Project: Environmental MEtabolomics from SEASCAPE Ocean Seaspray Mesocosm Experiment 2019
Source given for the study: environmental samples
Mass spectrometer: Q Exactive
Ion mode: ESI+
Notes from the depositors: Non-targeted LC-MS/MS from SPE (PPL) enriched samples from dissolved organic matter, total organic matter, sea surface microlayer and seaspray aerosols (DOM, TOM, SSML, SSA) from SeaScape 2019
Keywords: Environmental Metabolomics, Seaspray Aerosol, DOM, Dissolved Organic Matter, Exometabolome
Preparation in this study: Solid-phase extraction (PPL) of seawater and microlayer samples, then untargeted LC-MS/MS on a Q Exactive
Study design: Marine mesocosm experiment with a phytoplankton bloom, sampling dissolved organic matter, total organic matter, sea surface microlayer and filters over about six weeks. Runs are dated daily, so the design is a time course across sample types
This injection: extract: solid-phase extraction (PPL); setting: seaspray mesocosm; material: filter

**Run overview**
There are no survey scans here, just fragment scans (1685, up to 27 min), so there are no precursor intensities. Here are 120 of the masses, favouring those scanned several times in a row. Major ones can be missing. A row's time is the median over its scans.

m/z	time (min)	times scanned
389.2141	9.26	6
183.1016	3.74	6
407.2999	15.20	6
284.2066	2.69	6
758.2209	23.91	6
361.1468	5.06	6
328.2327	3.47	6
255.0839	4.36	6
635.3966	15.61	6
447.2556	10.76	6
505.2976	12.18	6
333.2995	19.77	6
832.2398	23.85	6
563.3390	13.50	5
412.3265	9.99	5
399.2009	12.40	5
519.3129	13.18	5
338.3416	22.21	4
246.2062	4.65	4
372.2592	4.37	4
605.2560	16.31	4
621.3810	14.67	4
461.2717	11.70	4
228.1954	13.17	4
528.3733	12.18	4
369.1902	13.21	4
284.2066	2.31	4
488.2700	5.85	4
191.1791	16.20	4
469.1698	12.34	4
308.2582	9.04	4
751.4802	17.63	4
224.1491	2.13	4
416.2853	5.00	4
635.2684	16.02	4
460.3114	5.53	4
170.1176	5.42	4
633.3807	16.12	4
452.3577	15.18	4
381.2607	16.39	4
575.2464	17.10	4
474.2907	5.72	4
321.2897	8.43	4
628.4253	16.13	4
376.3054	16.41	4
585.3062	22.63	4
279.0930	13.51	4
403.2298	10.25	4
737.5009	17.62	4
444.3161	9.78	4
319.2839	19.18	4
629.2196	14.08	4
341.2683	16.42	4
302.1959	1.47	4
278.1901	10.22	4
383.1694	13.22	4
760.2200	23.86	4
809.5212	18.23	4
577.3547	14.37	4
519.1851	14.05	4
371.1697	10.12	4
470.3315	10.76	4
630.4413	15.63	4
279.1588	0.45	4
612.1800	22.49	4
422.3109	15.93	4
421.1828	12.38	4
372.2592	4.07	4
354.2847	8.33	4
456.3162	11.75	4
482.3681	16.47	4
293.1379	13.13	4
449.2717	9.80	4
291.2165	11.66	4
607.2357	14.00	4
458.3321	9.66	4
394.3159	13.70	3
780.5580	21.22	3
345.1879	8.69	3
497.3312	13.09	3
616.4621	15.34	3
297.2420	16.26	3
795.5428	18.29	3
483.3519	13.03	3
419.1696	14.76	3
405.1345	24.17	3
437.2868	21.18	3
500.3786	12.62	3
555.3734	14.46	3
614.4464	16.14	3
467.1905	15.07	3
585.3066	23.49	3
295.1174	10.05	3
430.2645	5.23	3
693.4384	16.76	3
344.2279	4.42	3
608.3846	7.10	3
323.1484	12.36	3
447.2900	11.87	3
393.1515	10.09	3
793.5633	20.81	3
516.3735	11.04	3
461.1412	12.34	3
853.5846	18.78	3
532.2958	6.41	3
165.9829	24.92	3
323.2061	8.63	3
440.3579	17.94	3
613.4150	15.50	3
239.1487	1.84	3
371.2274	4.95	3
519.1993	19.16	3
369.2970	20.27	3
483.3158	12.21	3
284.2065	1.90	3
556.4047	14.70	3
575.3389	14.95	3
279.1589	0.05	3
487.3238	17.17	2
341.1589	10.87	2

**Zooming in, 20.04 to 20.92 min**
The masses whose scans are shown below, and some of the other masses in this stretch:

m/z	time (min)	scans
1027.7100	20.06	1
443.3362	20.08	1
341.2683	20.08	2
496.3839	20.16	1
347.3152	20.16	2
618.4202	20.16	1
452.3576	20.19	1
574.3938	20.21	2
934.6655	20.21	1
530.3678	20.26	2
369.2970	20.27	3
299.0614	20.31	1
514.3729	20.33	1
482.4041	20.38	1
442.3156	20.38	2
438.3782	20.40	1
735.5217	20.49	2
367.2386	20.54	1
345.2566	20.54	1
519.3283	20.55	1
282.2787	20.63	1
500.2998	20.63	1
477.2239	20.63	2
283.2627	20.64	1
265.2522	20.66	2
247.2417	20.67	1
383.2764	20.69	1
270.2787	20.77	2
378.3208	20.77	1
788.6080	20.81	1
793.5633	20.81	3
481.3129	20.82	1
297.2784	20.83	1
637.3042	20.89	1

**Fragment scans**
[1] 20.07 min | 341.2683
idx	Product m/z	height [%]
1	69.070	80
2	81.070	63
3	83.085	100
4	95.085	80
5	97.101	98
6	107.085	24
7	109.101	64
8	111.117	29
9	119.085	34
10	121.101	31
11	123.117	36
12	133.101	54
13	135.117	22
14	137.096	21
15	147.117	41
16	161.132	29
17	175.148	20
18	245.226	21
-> The ion is C20H37O4+. Confidence 1.00. Likely class: Fatty Acyls.
Peak assignments: m/z 245.226 C18H29+; m/z 175.148 C13H19+; m/z 161.132 C12H17+; m/z 147.117 C11H15+; m/z 137.096 C9H13O+; m/z 135.117 C10H15+; m/z 133.101 C10H13+; m/z 123.117 C9H15+; m/z 121.101 C9H13+; m/z 119.085 C9H11+; m/z 111.117 C8H15+; m/z 109.101 C8H13+; m/z 107.085 C8H11+; m/z 97.101 C7H13+; m/z 95.085 C7H11+; m/z 83.085 C6H11+; m/z 81.070 C6H9+; m/z 69.070 C5H9+

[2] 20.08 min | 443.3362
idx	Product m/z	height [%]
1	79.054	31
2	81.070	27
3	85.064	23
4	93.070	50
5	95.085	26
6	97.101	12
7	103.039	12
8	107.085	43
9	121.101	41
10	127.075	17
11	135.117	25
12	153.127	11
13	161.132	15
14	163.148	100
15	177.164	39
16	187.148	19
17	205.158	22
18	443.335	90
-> Tentative composition C25H47O6+. Confidence 0.57.
Peak assignments: m/z 443.335 C25H47O6+ (precursor); m/z 205.158 C14H21O+; m/z 187.148 C14H19+; m/z 177.164 C13H21+; m/z 163.148 C12H19+; m/z 161.132 C12H17+; m/z 153.127 C10H17O+; m/z 135.117 C10H15+; m/z 127.075 C7H11O2+; m/z 121.101 C9H13+; m/z 107.085 C8H11+; m/z 103.039 C4H7O3+; m/z 97.101 C7H13+; m/z 95.085 C7H11+; m/z 93.070 C7H9+; m/z 85.064 C5H9O+; m/z 81.070 C6H9+; m/z 79.054 C6H7+

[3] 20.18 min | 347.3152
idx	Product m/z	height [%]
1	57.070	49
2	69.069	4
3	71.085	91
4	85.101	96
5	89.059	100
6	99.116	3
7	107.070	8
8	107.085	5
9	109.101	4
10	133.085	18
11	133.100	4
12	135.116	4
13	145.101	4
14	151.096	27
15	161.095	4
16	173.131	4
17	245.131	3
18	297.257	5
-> Tentatively 2-[2-(2-tetradecoxyethoxy)ethoxy]ethanol, CCCCCCCCCCCCCCOCCOCCOCCO or a related isomer (C20H42O4, [M+H]+). Confidence 0.52. Likely class: Organooxygen compounds.
Peak assignments: m/z 151.096 C6H15O4+; m/z 107.085 C8H11+; m/z 107.070 C4H11O3+; m/z 85.101 C6H13+; m/z 71.085 C5H11+; m/z 57.070 C4H9+
Chance of each structure for C20H42O4 [M+H]+: 0.41 2-[2-(2-tetradecoxyethoxy)ethoxy]ethanol, CCCCCCCCCCCCCCOCCOCCOCCO; 0.59 none of these

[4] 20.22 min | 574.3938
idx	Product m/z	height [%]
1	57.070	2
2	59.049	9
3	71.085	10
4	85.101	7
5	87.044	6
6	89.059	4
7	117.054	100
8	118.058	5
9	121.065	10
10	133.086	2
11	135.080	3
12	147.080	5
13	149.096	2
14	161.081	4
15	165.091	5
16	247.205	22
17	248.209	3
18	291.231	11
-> Tentatively CCCCCCCCCc1ccc(OCCOCCOCCOCCOCCOCCOCC(=O)OC)cc1 or a related isomer (C30H52O9, [M+NH4]+). Confidence 0.53. Likely class: Phenol ethers.
Peak assignments: m/z 291.231 C19H31O2+; m/z 247.205 C17H27O+; m/z 165.091 C10H13O2+; m/z 161.081 C7H13O4+; m/z 147.080 C10H11O+; m/z 121.065 C8H9O+; m/z 117.054 C5H9O3+; m/z 87.044 C4H7O2+; m/z 85.101 C6H13+; m/z 71.085 C5H11+; m/z 59.049 C3H7O+
Chance of each structure for C30H52O9 [M+NH4]+: 0.41 CCCCCCCCCc1ccc(OCCOCCOCCOCCOCCOCCOCC(=O)OC)cc1; 0.19 CCCCCCCCCc1ccc(OCCOCCOCCOCCOCCOCCOCCC(=O)O)cc1; 0.40 none of these

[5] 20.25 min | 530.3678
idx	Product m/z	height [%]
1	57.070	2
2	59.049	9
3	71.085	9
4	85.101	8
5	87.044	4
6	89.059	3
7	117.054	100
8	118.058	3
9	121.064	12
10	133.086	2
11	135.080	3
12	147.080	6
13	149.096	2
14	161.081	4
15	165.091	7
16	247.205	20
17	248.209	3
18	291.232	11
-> Tentatively CCCCCCCCCc1ccc(OCCOCCOCCOCCOCCOCC(=O)OC)cc1 or a related isomer (C28H48O8, [M+NH4]+). Confidence 0.51.
Peak assignments: m/z 291.232 C19H31O2+; m/z 247.205 C17H27O+; m/z 165.091 C10H13O2+; m/z 147.080 C10H11O+; m/z 121.064 C8H9O+; m/z 117.054 C5H9O3+; m/z 87.044 C4H7O2+; m/z 85.101 C6H13+; m/z 71.085 C5H11+; m/z 59.049 C3H7O+
Chance of each structure for C28H48O8 [M+NH4]+: 0.27 CCCCCCCCCc1ccc(OCCOCCOCCOCCOCCOCC(=O)OC)cc1; 0.09 CCCCCCC(C)(C)c1ccc(OCCOCCOCCOCCOCCOCC(=O)OC)cc1 (in silico); 0.64 none of these

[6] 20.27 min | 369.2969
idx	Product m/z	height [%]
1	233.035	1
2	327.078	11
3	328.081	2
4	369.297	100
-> The ion is C20H42NaO4+. This ion alone may not settle the call.

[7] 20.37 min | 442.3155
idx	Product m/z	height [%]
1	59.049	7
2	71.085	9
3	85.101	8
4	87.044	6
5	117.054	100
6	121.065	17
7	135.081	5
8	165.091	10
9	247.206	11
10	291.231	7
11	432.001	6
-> Tentatively CCCCCCCCCc1ccc(OCCOCCOCCOCC(=O)OC)cc1 or a related isomer (C24H40O6, [M+NH4]+). Confidence 0.52. Likely class: Phenol ethers.
Peak assignments: m/z 291.231 C19H31O2+; m/z 165.091 C10H13O2+; m/z 135.081 C9H11O+; m/z 121.065 C8H9O+; m/z 117.054 C5H9O3+; m/z 87.044 C4H7O2+; m/z 85.101 C6H13+; m/z 71.085 C5H11+; m/z 59.049 C3H7O+
Chance of each structure for C24H40O6 [M+NH4]+: 0.43 CCCCCCCCCc1ccc(OCCOCCOCCOCC(=O)OC)cc1; 0.04 CCCCCCC(C)(C)c1ccc(OCCOCCOCCOCC(=O)OC)cc1 (in silico); 0.53 none of these

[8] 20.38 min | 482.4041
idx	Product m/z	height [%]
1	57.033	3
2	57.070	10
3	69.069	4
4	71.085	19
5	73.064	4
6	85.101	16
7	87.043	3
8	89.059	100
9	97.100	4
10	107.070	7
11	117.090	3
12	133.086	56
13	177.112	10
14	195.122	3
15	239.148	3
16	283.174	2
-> Likely formula C25H52O7 ([M+NH4]+, ion C25H56NO7+). Confidence 0.97. Likely class: Organooxygen compounds.
Peak assignments: m/z 107.070 C4H11O3+; m/z 97.100 C7H13+; m/z 85.101 C6H13+; m/z 73.064 C4H9O+; m/z 71.085 C5H11+; m/z 57.070 C4H9+

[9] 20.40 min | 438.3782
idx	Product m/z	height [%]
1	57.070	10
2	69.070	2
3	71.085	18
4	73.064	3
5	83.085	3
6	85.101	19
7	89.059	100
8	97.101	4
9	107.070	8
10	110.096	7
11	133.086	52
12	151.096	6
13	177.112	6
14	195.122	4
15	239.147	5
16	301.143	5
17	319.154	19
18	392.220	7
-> Likely formula C23H48O6 ([M+NH4]+, ion C23H52NO6+). Confidence 0.93. Likely class: Organooxygen compounds.
Peak assignments: m/z 239.147 C10H23O6+; m/z 151.096 C6H15O4+; m/z 107.070 C4H11O3+; m/z 85.101 C6H13+; m/z 71.085 C5H11+; m/z 57.070 C4H9+
Chance of each structure for C23H48O6 [M+NH4]+: 0.28 2-[2-[2-[2-(2-tridecoxyethoxy)ethoxy]ethoxy]ethoxy]ethanol, CCCCCCCCCCCCCOCCOCCOCCOCCOCCO; 0.72 none of these

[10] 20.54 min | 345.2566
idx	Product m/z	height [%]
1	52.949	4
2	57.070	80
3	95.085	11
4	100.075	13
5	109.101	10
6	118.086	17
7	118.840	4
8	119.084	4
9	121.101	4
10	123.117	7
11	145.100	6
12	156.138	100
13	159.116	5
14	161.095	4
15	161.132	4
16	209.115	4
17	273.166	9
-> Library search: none. No confident formula. By mass alone: 156.138 C9H18NO+, 123.117 C9H15+, 118.086 C5H12NO2+, 109.101 C8H13+, 95.085 C7H11+, 57.070 C4H9+.

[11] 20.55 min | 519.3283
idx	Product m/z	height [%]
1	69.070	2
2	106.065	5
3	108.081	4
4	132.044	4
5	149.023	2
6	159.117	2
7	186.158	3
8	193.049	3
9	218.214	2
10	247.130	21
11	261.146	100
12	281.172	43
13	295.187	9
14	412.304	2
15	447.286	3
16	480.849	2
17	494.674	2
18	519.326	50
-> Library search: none. No confident formula.

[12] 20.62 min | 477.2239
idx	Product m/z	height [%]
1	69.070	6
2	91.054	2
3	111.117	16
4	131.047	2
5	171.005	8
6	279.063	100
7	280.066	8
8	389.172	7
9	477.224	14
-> Tentatively CC(C)C(=O)OCC(C)(C)C(OC(=O)c1ccccc1C(=O)OCc1ccccc1)C(C)C or a related isomer (C27H34O6, [M+Na]+). Confidence 0.56. Likely class: Benzene and substituted derivatives.
Peak assignments: m/z 477.224 C27H34NaO6+ (precursor); m/z 389.172 C23H26NaO4+ (C4H8O2 lost); m/z 279.063 C15H12NaO4+; m/z 111.117 C8H15+; m/z 69.070 C5H9+

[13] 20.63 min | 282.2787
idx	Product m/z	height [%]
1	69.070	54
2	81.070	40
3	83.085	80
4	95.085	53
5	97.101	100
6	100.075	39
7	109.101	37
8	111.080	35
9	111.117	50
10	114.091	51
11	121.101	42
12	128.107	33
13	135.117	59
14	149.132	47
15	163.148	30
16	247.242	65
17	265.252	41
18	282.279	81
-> A weak lead: FA 18:1 amide, C18H35NO, [M+H]+. Confidence 0.52.
Peak assignments: m/z 282.279 C18H36NO+ (precursor); m/z 265.252 C18H33O+ (NH3 lost); m/z 247.242 C18H31+ (H2O + NH3 lost); m/z 149.132 C11H17+; m/z 135.117 C10H15+; m/z 128.107 C7H14NO+; m/z 121.101 C9H13+; m/z 114.091 C6H12NO+; m/z 111.117 C8H15+; m/z 111.080 C7H11O+; m/z 109.101 C8H13+; m/z 100.075 C5H10NO+; m/z 97.101 C7H13+; m/z 95.085 C7H11+; m/z 83.085 C6H11+; m/z 81.070 C6H9+; m/z 69.070 C5H9+

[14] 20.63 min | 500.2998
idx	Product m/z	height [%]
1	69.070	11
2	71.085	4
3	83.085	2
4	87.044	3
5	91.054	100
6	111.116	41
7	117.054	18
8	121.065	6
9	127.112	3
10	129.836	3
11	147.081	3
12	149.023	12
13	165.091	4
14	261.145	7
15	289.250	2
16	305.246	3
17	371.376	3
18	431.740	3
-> Tentative composition C29H42NO6+. Confidence 0.57.
Peak assignments: m/z 149.023 C8H5O3+; m/z 121.065 C8H9O+; m/z 117.054 C5H9O3+; m/z 111.116 C8H15+; m/z 91.054 C7H7+; m/z 69.070 C5H9+

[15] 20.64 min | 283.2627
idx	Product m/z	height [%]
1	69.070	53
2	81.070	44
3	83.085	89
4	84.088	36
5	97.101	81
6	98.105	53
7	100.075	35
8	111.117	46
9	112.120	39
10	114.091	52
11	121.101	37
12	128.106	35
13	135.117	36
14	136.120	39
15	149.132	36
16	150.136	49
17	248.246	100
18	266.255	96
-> Likely formula C18H34O2 ([M+H]+, ion C18H35O2+).

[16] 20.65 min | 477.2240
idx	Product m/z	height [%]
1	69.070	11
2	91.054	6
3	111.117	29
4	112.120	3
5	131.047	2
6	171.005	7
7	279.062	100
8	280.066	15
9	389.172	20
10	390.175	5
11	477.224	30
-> Tentatively CC(C)C(=O)OCC(C)(C)C(OC(=O)c1ccccc1C(=O)OCc1ccccc1)C(C)C or a related isomer (C27H34O6, [M+Na]+). Confidence 0.56. Likely class: Benzene and substituted derivatives.
Peak assignments: m/z 477.224 C27H34NaO6+ (precursor); m/z 389.172 C23H26NaO4+ (C4H8O2 lost); m/z 279.062 C15H12NaO4+; m/z 111.117 C8H15+; m/z 91.054 C7H7+; m/z 69.070 C5H9+

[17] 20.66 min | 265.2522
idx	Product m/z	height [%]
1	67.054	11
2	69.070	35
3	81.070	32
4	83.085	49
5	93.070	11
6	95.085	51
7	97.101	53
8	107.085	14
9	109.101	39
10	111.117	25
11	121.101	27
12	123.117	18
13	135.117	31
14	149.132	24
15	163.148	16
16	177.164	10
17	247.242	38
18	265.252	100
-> Appears at about the same time as scan 13, and together they fit one molecule, C18H35NO, as [M+H]+ there and [M+H-NH3]+ here. So this ion is probably C18H33O+.
Peak assignments: m/z 265.252 C18H33O+ (precursor); m/z 247.242 C18H31+ (H2O lost); m/z 177.164 C13H21+ (C5H12O lost); m/z 163.148 C12H19+; m/z 149.132 C11H17+; m/z 135.117 C10H15+; m/z 123.117 C9H15+; m/z 121.101 C9H13+; m/z 111.117 C8H15+; m/z 109.101 C8H13+; m/z 107.085 C8H11+; m/z 97.101 C7H13+; m/z 95.085 C7H11+; m/z 93.070 C7H9+; m/z 83.085 C6H11+; m/z 81.070 C6H9+; m/z 69.070 C5H9+; m/z 67.054 C5H7+

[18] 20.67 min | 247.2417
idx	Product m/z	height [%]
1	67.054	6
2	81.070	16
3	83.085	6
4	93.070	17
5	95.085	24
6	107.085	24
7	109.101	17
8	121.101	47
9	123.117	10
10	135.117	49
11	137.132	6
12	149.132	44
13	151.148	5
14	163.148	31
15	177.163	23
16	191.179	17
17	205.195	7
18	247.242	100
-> The ion is C18H31+. Possibly formed in the source. Confidence 1.00.
Peak assignments: m/z 247.242 C18H31+ (precursor); m/z 205.195 C15H25+ (C3H6 lost); m/z 191.179 C14H23+ (C4H8 lost); m/z 177.163 C13H21+ (C5H10 lost); m/z 163.148 C12H19+ (C6H12 lost); m/z 151.148 C11H19+ (C7H12 lost); m/z 149.132 C11H17+ (C7H14 lost); m/z 137.132 C10H17+; m/z 135.117 C10H15+; m/z 123.117 C9H15+; m/z 121.101 C9H13+; m/z 109.101 C8H13+; m/z 107.085 C8H11+; m/z 95.085 C7H11+; m/z 93.070 C7H9+; m/z 83.085 C6H11+; m/z 81.070 C6H9+; m/z 67.054 C5H7+

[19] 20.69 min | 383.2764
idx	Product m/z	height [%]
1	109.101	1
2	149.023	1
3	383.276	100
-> The ion is C20H40NaO5+. This ion alone may not settle the call.

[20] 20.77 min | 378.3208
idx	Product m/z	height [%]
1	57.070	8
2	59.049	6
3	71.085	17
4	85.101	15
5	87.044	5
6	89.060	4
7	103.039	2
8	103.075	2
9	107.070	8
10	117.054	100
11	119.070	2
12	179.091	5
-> Tentatively methyl 2-[2-(2-tridecoxyethoxy)ethoxy]acetate, CCCCCCCCCCCCCOCCOCCOCC(=O)OC or a related isomer (C20H40O5, [M+NH4]+). Confidence 0.52.
Peak assignments: m/z 179.091 C7H15O5+; m/z 117.054 C5H9O3+; m/z 107.070 C4H11O3+; m/z 87.044 C4H7O2+; m/z 85.101 C6H13+; m/z 71.085 C5H11+; m/z 59.049 C3H7O+; m/z 57.070 C4H9+

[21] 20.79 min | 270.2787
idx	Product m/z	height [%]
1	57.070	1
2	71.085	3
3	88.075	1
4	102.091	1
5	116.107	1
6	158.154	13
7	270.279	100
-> Likely formula C17H35NO ([M+H]+, ion C17H36NO+). Confidence 0.95.
Peak assignments: m/z 270.279 C17H36NO+ (precursor); m/z 158.154 C9H20NO+; m/z 116.107 C6H14NO+; m/z 102.091 C5H12NO+; m/z 88.075 C4H10NO+; m/z 71.085 C5H11+; m/z 57.070 C4H9+
Chance of each structure for C17H35NO [M+H]+: 0.28 N,N-bis(2-ethylhexyl)formamide, CCCCC(CC)CN(C=O)CC(CC)CCCC; 0.06 N,N-dioctylformamide, CCCCCCCCN(C=O)CCCCCCCC; 0.04 N-octylnonanamide, CCCCCCCCNC(=O)CCCCCCCC; 0.62 none of these

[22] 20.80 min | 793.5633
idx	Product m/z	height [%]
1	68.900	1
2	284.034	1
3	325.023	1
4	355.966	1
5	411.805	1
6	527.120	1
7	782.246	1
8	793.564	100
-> Tentative composition C40H82NaO13+. This ion alone may not settle the call.

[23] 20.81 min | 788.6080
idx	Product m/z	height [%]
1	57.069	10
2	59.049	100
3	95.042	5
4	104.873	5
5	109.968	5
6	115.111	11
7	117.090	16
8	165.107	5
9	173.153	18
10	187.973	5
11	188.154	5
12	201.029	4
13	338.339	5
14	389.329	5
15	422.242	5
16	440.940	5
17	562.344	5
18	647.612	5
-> Likely formula C40H82O13 ([M+NH4]+, ion C40H86NO13+). Confidence 0.83. Likely class: Organooxygen compounds.
Peak assignments: m/z 562.344 C24H52NO13+; m/z 173.153 C10H21O2+; m/z 117.090 C6H13O2+; m/z 115.111 C7H15O+; m/z 59.049 C3H7O+; m/z 57.069 C4H9+
Chance of each structure for C40H82O13 [M+NH4]+: 0.40 CCCCOCC(C)OCC(C)OCC(C)OCC(C)OCC(C)OCC(C)OCC(C)OCC(C)OCC(C)OCC(C)OCC(C)OCC(C)O; 0.26 CCCCOC(C)COC(C)COC(C)COC(C)COC(C)COC(C)COC(C)COC(C)COC(C)COC(C)COC(C)COC(C)CO; 0.34 none of these

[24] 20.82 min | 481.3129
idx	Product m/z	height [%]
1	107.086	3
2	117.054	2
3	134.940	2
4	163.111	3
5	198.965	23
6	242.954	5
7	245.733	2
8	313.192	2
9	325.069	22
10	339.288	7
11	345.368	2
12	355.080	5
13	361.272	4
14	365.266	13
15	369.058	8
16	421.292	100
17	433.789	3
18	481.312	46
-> Tentatively CCCCCCCCCCCCCCCC(CC(=O)OC(CO)COC(C)=O)OC(C)=O or a related isomer (C25H46O7, [M+Na]+). This scan alone may not settle the call. Confidence 0.51.
Peak assignments: m/z 481.312 C25H46NaO7+ (precursor); m/z 421.292 C23H42NaO5+ (C2H4O2 lost); m/z 365.266 C20H38NaO4+; m/z 361.272 C23H37O3+; m/z 339.288 C21H39O3+
Chance of each structure for C25H46O7 [M+Na]+: 0.15 CCCCCCCCCCCCCCCC(CC(=O)OC(CO)COC(C)=O)OC(C)=O; 0.85 none of these

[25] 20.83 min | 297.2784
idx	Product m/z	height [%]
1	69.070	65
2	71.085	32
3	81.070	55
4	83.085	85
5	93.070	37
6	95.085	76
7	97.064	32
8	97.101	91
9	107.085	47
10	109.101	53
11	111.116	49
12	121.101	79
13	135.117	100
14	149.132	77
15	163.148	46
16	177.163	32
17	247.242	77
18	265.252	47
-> A weak lead: FA 18:1 methyl ester, C19H36O2, [M+H]+. Confidence 0.64.
Peak assignments: m/z 265.252 C18H33O+ (CH4O lost); m/z 247.242 C18H31+; m/z 163.148 C12H19+; m/z 149.132 C11H17+; m/z 135.117 C10H15+; m/z 121.101 C9H13+; m/z 111.116 C8H15+; m/z 109.101 C8H13+; m/z 107.085 C8H11+; m/z 97.101 C7H13+; m/z 97.064 C6H9O+; m/z 95.085 C7H11+; m/z 93.070 C7H9+; m/z 83.085 C6H11+; m/z 81.070 C6H9+; m/z 71.085 C5H11+; m/z 69.070 C5H9+

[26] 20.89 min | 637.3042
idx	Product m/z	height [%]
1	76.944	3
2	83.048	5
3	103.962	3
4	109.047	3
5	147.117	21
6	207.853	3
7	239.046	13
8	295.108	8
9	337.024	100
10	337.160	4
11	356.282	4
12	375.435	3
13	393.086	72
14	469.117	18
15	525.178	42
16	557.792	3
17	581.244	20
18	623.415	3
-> Tentatively CC(C)(C)c1ccc(OP2(=O)OCC3(CO2)COP(=O)(Oc2ccc(C(C)(C)C)cc2C(C)(C)C)OC3)c(C(C)(C)C)c1 (C33H50O8P2, [M+H]+). Confidence 0.63.
Peak assignments: m/z 525.178 C25H35O8P2+; m/z 469.117 C21H27O8P2+; m/z 393.086 C15H23O8P2+; m/z 337.024 C11H15O8P2+; m/z 295.108 C15H20O4P+; m/z 239.046 C11H12O4P+; m/z 147.117 C11H15+; m/z 83.048 C5H7O+
Chance of each structure for C33H50O8P2 [M+H]+: 0.63 CC(C)(C)c1ccc(OP2(=O)OCC3(CO2)COP(=O)(Oc2ccc(C(C)(C)C)cc2C(C)(C)C)OC3)c(C(C)(C)C)c1; 0.37 none of these

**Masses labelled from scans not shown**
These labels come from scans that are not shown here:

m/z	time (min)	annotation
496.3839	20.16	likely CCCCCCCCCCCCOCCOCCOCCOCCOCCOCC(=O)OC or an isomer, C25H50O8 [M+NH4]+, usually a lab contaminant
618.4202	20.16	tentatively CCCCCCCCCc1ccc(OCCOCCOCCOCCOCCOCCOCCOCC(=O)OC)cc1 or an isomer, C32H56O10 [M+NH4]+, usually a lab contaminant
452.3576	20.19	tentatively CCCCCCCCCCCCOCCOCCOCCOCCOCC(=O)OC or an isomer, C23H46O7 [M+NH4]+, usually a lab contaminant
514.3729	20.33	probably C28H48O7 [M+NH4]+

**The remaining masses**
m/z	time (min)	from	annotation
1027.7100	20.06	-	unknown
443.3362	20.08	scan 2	tentatively C25H47O6+
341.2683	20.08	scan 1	C20H37O4+
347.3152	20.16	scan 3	tentatively 2-[2-(2-tetradecoxyethoxy)ethoxy]ethanol or an isomer, C20H42O4 [M+H]+, usually a lab contaminant
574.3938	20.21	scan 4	tentatively CCCCCCCCCc1ccc(OCCOCCOCCOCCOCCOCCOCC(=O)OC)cc1 or an isomer, C30H52O9 [M+NH4]+, usually a lab contaminant
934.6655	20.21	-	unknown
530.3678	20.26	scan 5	tentatively CCCCCCCCCc1ccc(OCCOCCOCCOCCOCCOCC(=O)OC)cc1 or an isomer, C28H48O8 [M+NH4]+, usually a lab contaminant
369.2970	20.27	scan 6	probably C20H42NaO4+
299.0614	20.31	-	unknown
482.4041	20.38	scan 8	probably C25H52O7 [M+NH4]+
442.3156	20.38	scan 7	tentatively CCCCCCCCCc1ccc(OCCOCCOCCOCC(=O)OC)cc1 or an isomer, C24H40O6 [M+NH4]+, usually a lab contaminant
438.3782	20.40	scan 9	probably C23H48O6 [M+NH4]+
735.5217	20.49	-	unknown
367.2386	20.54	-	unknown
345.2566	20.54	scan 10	unknown
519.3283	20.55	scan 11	unknown
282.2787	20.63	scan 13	tentatively FA 18:1 amide, C18H35NO [M+H]+, usually a lab contaminant
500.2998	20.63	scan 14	tentatively C29H42NO6+
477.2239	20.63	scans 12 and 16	tentatively CC(C)C(=O)OCC(C)(C)C(OC(=O)c1ccccc1C(=O)OCc1ccccc1)C(C)C or an isomer, C27H34O6 [M+Na]+, usually a lab contaminant
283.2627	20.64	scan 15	probably C18H34O2 [M+H]+
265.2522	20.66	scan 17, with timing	probably [M+H-NH3]+ of the molecule that gives 282.2787 (tentatively FA 18:1 amide), usually a lab contaminant
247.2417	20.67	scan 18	C18H31+
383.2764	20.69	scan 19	probably C20H40NaO5+
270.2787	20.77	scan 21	probably C17H35NO [M+H]+
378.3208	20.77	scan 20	tentatively methyl 2-[2-(2-tridecoxyethoxy)ethoxy]acetate or an isomer, C20H40O5 [M+NH4]+, usually a lab contaminant
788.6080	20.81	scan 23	probably C40H82O13 [M+NH4]+
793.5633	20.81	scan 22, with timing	probably [M+Na]+ of the molecule that gives 788.6080 (C40H82O13)
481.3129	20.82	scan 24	tentatively CCCCCCCCCCCCCCCC(CC(=O)OC(CO)COC(C)=O)OC(C)=O or an isomer, C25H46O7 [M+Na]+
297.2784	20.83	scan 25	tentatively FA 18:1 methyl ester, C19H36O2 [M+H]+
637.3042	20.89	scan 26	tentatively CC(C)(C)c1ccc(OP2(=O)OCC3(CO2)COP(=O)(Oc2ccc(C(C)(C)C)cc2C(C)(C)C)OC3)c(C(C)(C)C)c1, C33H50O8P2 [M+H]+, usually a lab contaminant

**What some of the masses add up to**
- At 20.63 min, 2 masses probably come from one molecule, tentatively FA 18:1 amide (C18H35NO), usually a lab contaminant: 282.2787 [M+H]+ and 265.2522 [M+H-NH3]+.
- At 20.81 min, 2 masses probably come from one molecule, C40H82O13: 788.6080 [M+NH4]+ and 793.5633 [M+Na]+.